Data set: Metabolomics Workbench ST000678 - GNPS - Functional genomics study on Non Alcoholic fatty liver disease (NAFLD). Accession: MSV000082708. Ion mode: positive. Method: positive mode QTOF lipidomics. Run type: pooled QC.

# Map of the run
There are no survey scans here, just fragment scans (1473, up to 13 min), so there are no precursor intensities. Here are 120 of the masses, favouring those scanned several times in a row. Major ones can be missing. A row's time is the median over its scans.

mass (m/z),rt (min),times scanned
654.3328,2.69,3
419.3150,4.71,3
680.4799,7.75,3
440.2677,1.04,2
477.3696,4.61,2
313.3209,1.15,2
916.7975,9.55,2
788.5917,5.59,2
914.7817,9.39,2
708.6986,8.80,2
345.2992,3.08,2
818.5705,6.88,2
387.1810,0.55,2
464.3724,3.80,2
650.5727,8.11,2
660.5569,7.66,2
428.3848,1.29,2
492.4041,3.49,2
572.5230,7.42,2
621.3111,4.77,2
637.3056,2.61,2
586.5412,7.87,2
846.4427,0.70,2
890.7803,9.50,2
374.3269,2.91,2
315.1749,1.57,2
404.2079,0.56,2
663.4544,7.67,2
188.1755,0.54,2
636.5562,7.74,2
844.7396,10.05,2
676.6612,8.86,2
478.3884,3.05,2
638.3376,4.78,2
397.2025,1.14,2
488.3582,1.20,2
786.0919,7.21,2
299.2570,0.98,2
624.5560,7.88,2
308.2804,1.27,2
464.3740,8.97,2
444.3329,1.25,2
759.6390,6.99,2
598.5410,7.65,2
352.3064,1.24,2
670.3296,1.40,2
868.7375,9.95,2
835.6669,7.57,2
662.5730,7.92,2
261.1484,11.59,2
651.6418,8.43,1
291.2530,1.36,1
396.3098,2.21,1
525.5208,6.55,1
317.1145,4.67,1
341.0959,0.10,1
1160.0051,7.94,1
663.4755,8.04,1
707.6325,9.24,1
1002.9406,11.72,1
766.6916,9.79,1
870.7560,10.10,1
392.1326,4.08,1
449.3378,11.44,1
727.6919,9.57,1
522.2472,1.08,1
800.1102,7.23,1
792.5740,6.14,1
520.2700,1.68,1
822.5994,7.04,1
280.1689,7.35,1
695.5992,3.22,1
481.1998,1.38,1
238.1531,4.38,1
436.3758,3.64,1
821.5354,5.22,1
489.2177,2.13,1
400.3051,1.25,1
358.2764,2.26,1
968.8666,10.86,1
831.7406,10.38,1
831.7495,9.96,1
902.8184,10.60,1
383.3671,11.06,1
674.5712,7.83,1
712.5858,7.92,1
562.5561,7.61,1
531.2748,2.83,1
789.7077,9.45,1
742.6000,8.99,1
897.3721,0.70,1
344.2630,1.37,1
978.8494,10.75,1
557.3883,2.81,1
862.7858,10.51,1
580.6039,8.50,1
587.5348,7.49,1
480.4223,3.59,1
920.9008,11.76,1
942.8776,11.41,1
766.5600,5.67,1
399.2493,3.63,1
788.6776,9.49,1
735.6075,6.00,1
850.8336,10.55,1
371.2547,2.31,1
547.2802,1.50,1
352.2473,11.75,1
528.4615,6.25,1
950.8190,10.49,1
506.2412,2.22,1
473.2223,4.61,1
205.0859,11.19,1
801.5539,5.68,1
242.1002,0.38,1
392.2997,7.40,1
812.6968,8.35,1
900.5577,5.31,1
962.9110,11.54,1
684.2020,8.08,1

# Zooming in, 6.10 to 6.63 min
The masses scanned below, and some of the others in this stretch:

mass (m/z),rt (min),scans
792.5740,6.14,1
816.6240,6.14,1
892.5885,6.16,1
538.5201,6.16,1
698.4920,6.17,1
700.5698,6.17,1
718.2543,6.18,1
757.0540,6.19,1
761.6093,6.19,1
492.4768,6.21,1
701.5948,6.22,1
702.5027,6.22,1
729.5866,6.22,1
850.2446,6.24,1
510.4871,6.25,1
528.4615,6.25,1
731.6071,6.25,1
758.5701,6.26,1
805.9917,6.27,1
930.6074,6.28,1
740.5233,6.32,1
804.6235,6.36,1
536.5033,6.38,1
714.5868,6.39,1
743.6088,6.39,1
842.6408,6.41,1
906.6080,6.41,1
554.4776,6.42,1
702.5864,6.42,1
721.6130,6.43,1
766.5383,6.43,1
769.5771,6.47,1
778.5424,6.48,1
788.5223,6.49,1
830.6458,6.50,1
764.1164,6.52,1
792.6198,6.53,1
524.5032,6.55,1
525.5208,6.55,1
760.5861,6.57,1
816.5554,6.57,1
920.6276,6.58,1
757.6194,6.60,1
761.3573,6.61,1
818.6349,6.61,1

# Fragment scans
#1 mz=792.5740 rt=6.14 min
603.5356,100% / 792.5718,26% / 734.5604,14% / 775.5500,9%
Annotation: Fragments: 775.5500 C42H80O10P+, 603.5356 C39H71O4+. phosphatidylglycerol (or its isomer BMP); PG 36:2; C42H79O10P; [M+NH4]+.

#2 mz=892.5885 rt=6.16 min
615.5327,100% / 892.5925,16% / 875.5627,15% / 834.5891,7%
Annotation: Assigned ions: 875.5627 C46H84O13P+, 615.5327 C40H71O4+. Lipid: PI 37:3 (C46H83O13P, [M+NH4]+). Sum composition; the individual chains are not resolved.

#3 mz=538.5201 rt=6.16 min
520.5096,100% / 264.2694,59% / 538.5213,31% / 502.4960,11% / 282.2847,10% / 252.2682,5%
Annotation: Fragments: 520.5096 C34H66NO2+, 502.4960 C34H64NO+, 264.2694 C18H34N+, 252.2682 C17H34N+. C34H67NO3, seen as [M+H]+: Cer 18:1;O2/16:0.

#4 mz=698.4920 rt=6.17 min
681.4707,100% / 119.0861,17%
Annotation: Ion formula probably C39H71NO7P+. The selected precursor is its M+2 isotope peak. Estimated probability 0.51.

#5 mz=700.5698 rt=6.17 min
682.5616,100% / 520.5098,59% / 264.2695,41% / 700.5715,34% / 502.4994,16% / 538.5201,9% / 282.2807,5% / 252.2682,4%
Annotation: Fragments: 682.5616 C40H76NO7+, 520.5098 C34H66NO2+. Lipid: HexCer 18:1;O2/16:0 (C40H77NO8, [M+H]+).

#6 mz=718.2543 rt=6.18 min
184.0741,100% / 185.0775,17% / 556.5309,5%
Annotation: Candidate ion formulas, none certain: C29H45NNaO18+, score 0.56. The first would be C29H45NO18 as [M+Na]+. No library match.

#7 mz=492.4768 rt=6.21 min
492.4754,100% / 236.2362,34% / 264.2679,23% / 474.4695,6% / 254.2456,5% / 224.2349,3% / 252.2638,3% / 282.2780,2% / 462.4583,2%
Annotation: Ion formula probably C32H62NO2+. Another ion of the same compound would help confirm this. Estimated probability 0.87.

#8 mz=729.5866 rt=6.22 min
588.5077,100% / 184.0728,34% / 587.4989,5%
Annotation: Ion formula probably C41H82N2O6P+.

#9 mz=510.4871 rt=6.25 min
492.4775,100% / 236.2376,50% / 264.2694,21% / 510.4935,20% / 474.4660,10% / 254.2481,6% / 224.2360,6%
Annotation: Losses from the precursor: H2O to 492.4775. Assigned product ions: 492.4775 C32H62NO2+, 474.4660 C32H60NO+, 264.2694 C18H34N+, 236.2376 C16H30N+. A weak lead: Cer 32:1;O2, C32H63NO3, [M+H]+. Estimated probability 0.65.

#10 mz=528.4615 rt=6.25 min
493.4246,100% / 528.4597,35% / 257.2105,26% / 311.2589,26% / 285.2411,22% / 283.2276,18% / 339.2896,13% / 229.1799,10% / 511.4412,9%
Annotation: Peaks explained: 493.4246 C31H57O4+, 339.2896 C21H39O3+, 311.2589 C19H35O3+, 285.2411 C17H33O3+, 283.2276 C17H31O3+, 257.2105 C15H29O3+. diacylglycerol; DG 28:1; C31H58O5; [M+NH4]+.

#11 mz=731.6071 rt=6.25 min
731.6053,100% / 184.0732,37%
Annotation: Composition C41H84N2O6P+; not identified further. Estimated probability 0.98.

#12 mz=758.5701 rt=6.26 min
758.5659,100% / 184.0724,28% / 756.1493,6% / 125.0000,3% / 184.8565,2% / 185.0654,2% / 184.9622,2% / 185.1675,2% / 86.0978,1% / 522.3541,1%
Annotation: Fragment formulas: 184.0724 C5H15NO4P+, 125.0000 C2H6O4P+. PC 34:2, C42H80NO8P, [M+H]+; phosphatidylcholine by its class-specific fragments.

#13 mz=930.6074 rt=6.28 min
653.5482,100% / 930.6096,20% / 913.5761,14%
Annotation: C49H89NO13P+; most likely C49H85O13P as [M+NH4]+. No structure assigned. Estimated probability 1.00. Likely class: Glycerophospholipids.

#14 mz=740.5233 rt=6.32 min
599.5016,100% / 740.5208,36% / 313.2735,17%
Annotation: phosphatidylethanolamine; PE 36:4; C41H74NO8P; [M+H]+.

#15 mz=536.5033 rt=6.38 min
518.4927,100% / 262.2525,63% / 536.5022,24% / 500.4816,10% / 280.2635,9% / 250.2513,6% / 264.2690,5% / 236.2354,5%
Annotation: Peaks explained: 518.4927 C34H64NO2+, 500.4816 C34H62NO+, 262.2525 C18H32N+. C34H66NO3+; most likely C34H65NO3 as [M+H]+. No structure assigned. Estimated probability 1.00. Likely class: Sphingolipids.

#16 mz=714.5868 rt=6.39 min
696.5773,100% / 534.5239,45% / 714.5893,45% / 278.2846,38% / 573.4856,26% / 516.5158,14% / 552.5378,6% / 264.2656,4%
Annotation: Losses from the precursor: H2O to 696.5773, C6H12O6 to 534.5239. Assigned ions: 696.5773 C41H78NO7+, 534.5239 C35H68NO2+, 278.2846 C19H36N+. A weak lead: HexCer 35:1;O2, C41H79NO8, [M+H]+. Estimated probability 0.59.

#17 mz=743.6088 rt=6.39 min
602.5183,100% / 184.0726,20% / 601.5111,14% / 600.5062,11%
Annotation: Probably SM 37:2;O2, C42H83N2O6P, as [M+H]+. This scan alone may not settle the call. Estimated probability 0.82.

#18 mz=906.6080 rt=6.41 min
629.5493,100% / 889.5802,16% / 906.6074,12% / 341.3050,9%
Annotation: [M+NH4]+ of PI 38:3, C47H85O13P (rule-based lipid annotation).

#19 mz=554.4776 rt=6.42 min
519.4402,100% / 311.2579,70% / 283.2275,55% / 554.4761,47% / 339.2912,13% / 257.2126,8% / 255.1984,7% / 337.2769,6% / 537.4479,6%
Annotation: Peaks explained: 519.4402 C33H59O4+, 311.2579 C19H35O3+, 283.2275 C17H31O3+. The fragments point to diacylglycerol: DG 14:1_16:1, C33H60O5, [M+NH4]+.

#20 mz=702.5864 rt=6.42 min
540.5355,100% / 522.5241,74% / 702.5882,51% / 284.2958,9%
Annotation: Fragment formulas: 540.5355 C34H70NO3+, 522.5241 C34H68NO2+. C40H79NO8, [M+H]+: HexCer 34:0;O2 or an isomer (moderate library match). Only the total of carbons and double bonds is known. Compound class: hexosylceramide.

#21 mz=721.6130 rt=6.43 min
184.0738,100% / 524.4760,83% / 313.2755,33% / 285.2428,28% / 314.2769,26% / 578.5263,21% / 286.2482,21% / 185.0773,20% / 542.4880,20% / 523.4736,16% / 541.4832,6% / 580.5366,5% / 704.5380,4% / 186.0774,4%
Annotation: Ion formula probably C40H84N2O6P+. The selected precursor is its M+2 isotope peak.

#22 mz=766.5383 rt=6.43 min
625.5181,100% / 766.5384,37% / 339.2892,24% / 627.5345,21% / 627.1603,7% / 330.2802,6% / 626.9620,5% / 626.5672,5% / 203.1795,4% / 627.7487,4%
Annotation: Fragments: 627.5345 C41H71O4+, 339.2892 C21H39O3+, 330.2802 C22H36NO+, 203.1795 C15H23+. PE 38:5, C43H76NO8P, [M+H]+; phosphatidylethanolamine by its class-specific fragments.

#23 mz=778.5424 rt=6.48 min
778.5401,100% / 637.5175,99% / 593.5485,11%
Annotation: Composition C44H77NO8P+; not identified further. Estimated probability 1.00. Likely class: Glycerophospholipids.

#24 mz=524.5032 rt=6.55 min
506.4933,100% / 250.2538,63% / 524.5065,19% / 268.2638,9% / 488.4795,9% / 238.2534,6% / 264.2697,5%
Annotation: Losses from the precursor: H2O to 506.4933. Assigned ions: 506.4933 C33H64NO2+, 268.2638 C17H34NO+, 264.2697 C18H34N+, 250.2538 C17H32N+, 238.2534 C16H32N+. A weak lead: Cer 33:1;O2, C33H65NO3, [M+H]+. Estimated probability 0.52.

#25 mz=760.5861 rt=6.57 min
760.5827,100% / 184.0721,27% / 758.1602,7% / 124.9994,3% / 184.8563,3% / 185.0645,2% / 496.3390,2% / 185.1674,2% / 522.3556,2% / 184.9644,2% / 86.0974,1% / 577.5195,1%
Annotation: Fragment formulas: 577.5195 C37H69O4+, 522.3556 C26H53NO7P+, 496.3390 C24H51NO7P+, 124.9994 C2H6O4P+. Fragments are those of a phosphatidylcholine. Mass fits PC 34:1, C42H82NO8P, as [M+H]+.

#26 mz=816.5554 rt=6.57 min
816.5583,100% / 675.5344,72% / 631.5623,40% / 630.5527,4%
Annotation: PE 42:8, C47H78NO8P, [M+H]+; phosphatidylethanolamine by its class-specific fragments.

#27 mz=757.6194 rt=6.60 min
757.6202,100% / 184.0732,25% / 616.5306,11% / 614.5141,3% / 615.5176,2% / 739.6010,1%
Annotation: SM 38:2;O2, C43H85N2O6P, [M+H]+; sphingomyelin by its class-specific fragments.

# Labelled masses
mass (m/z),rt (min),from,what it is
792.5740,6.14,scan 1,"PG 36:2 or its isomer BMP, C42H79O10P [M+NH4]+"
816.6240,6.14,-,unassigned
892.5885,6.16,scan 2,"PI 37:3, C46H83O13P [M+NH4]+"
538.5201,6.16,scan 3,"putatively Cer 18:1;O2/16:0, C34H67NO3 [M+H]+"
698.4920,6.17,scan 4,perhaps an isotope peak of C39H71NO7P+
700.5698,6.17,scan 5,"HexCer 18:1;O2/16:0, C40H77NO8 [M+H]+"
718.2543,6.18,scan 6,unassigned
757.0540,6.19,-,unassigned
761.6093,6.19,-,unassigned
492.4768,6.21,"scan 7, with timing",probably [M+H-H2O]+ of the molecule that gives 510.4871 (tentatively Cer 32:1;O2)
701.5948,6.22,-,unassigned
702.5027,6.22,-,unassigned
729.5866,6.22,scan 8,tentatively C41H82N2O6P+
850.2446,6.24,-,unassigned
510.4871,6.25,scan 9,"tentatively Cer 32:1;O2, C32H63NO3 [M+H]+"
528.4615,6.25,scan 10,"DG 28:1, C31H58O5 [M+NH4]+"
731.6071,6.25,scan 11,C41H84N2O6P+
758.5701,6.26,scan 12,"PC 34:2, C42H80NO8P [M+H]+"
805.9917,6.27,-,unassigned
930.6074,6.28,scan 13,probably C49H85O13P [M+NH4]+
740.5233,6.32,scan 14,"PE 36:4, C41H74NO8P [M+H]+"
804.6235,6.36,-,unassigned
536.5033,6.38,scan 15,probably C34H65NO3 [M+H]+
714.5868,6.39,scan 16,"tentatively HexCer 35:1;O2, C41H79NO8 [M+H]+"
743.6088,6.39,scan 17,"likely SM 37:2;O2, C42H83N2O6P [M+H]+"
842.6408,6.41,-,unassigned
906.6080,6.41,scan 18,"PI 38:3, C47H85O13P [M+NH4]+"
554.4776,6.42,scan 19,"DG 14:1_16:1, C33H60O5 [M+NH4]+"
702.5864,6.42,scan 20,"tentatively HexCer 34:0;O2 or an isomer, C40H79NO8 [M+H]+"
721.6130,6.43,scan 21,perhaps an isotope peak of C40H84N2O6P+
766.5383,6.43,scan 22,"PE 38:5, C43H76NO8P [M+H]+"
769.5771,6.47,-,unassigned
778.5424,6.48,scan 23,C44H77NO8P+
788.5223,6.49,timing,probably [M+Na]+ of the molecule that gives 766.5383 (PE 38:5)
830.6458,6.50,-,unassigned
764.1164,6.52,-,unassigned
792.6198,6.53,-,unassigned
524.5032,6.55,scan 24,"tentatively Cer 33:1;O2, C33H65NO3 [M+H]+"
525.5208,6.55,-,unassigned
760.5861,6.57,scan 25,"PC 34:1, C42H82NO8P [M+H]+"
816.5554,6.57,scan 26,"PE 42:8, C47H78NO8P [M+H]+"
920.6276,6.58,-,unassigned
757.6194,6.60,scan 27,"SM 38:2;O2, C43H85N2O6P [M+H]+"
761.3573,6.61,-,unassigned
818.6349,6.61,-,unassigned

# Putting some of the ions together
- At 6.25 min, 2 masses probably come from one molecule, tentatively Cer 32:1;O2 (C32H63NO3): 510.4871 [M+H]+ and 492.4768 [M+H-H2O]+.
- At 6.43 min, 2 masses probably come from one molecule, PE 38:5 (C43H76NO8P): 766.5383 [M+H]+ and 788.5223 [M+Na]+.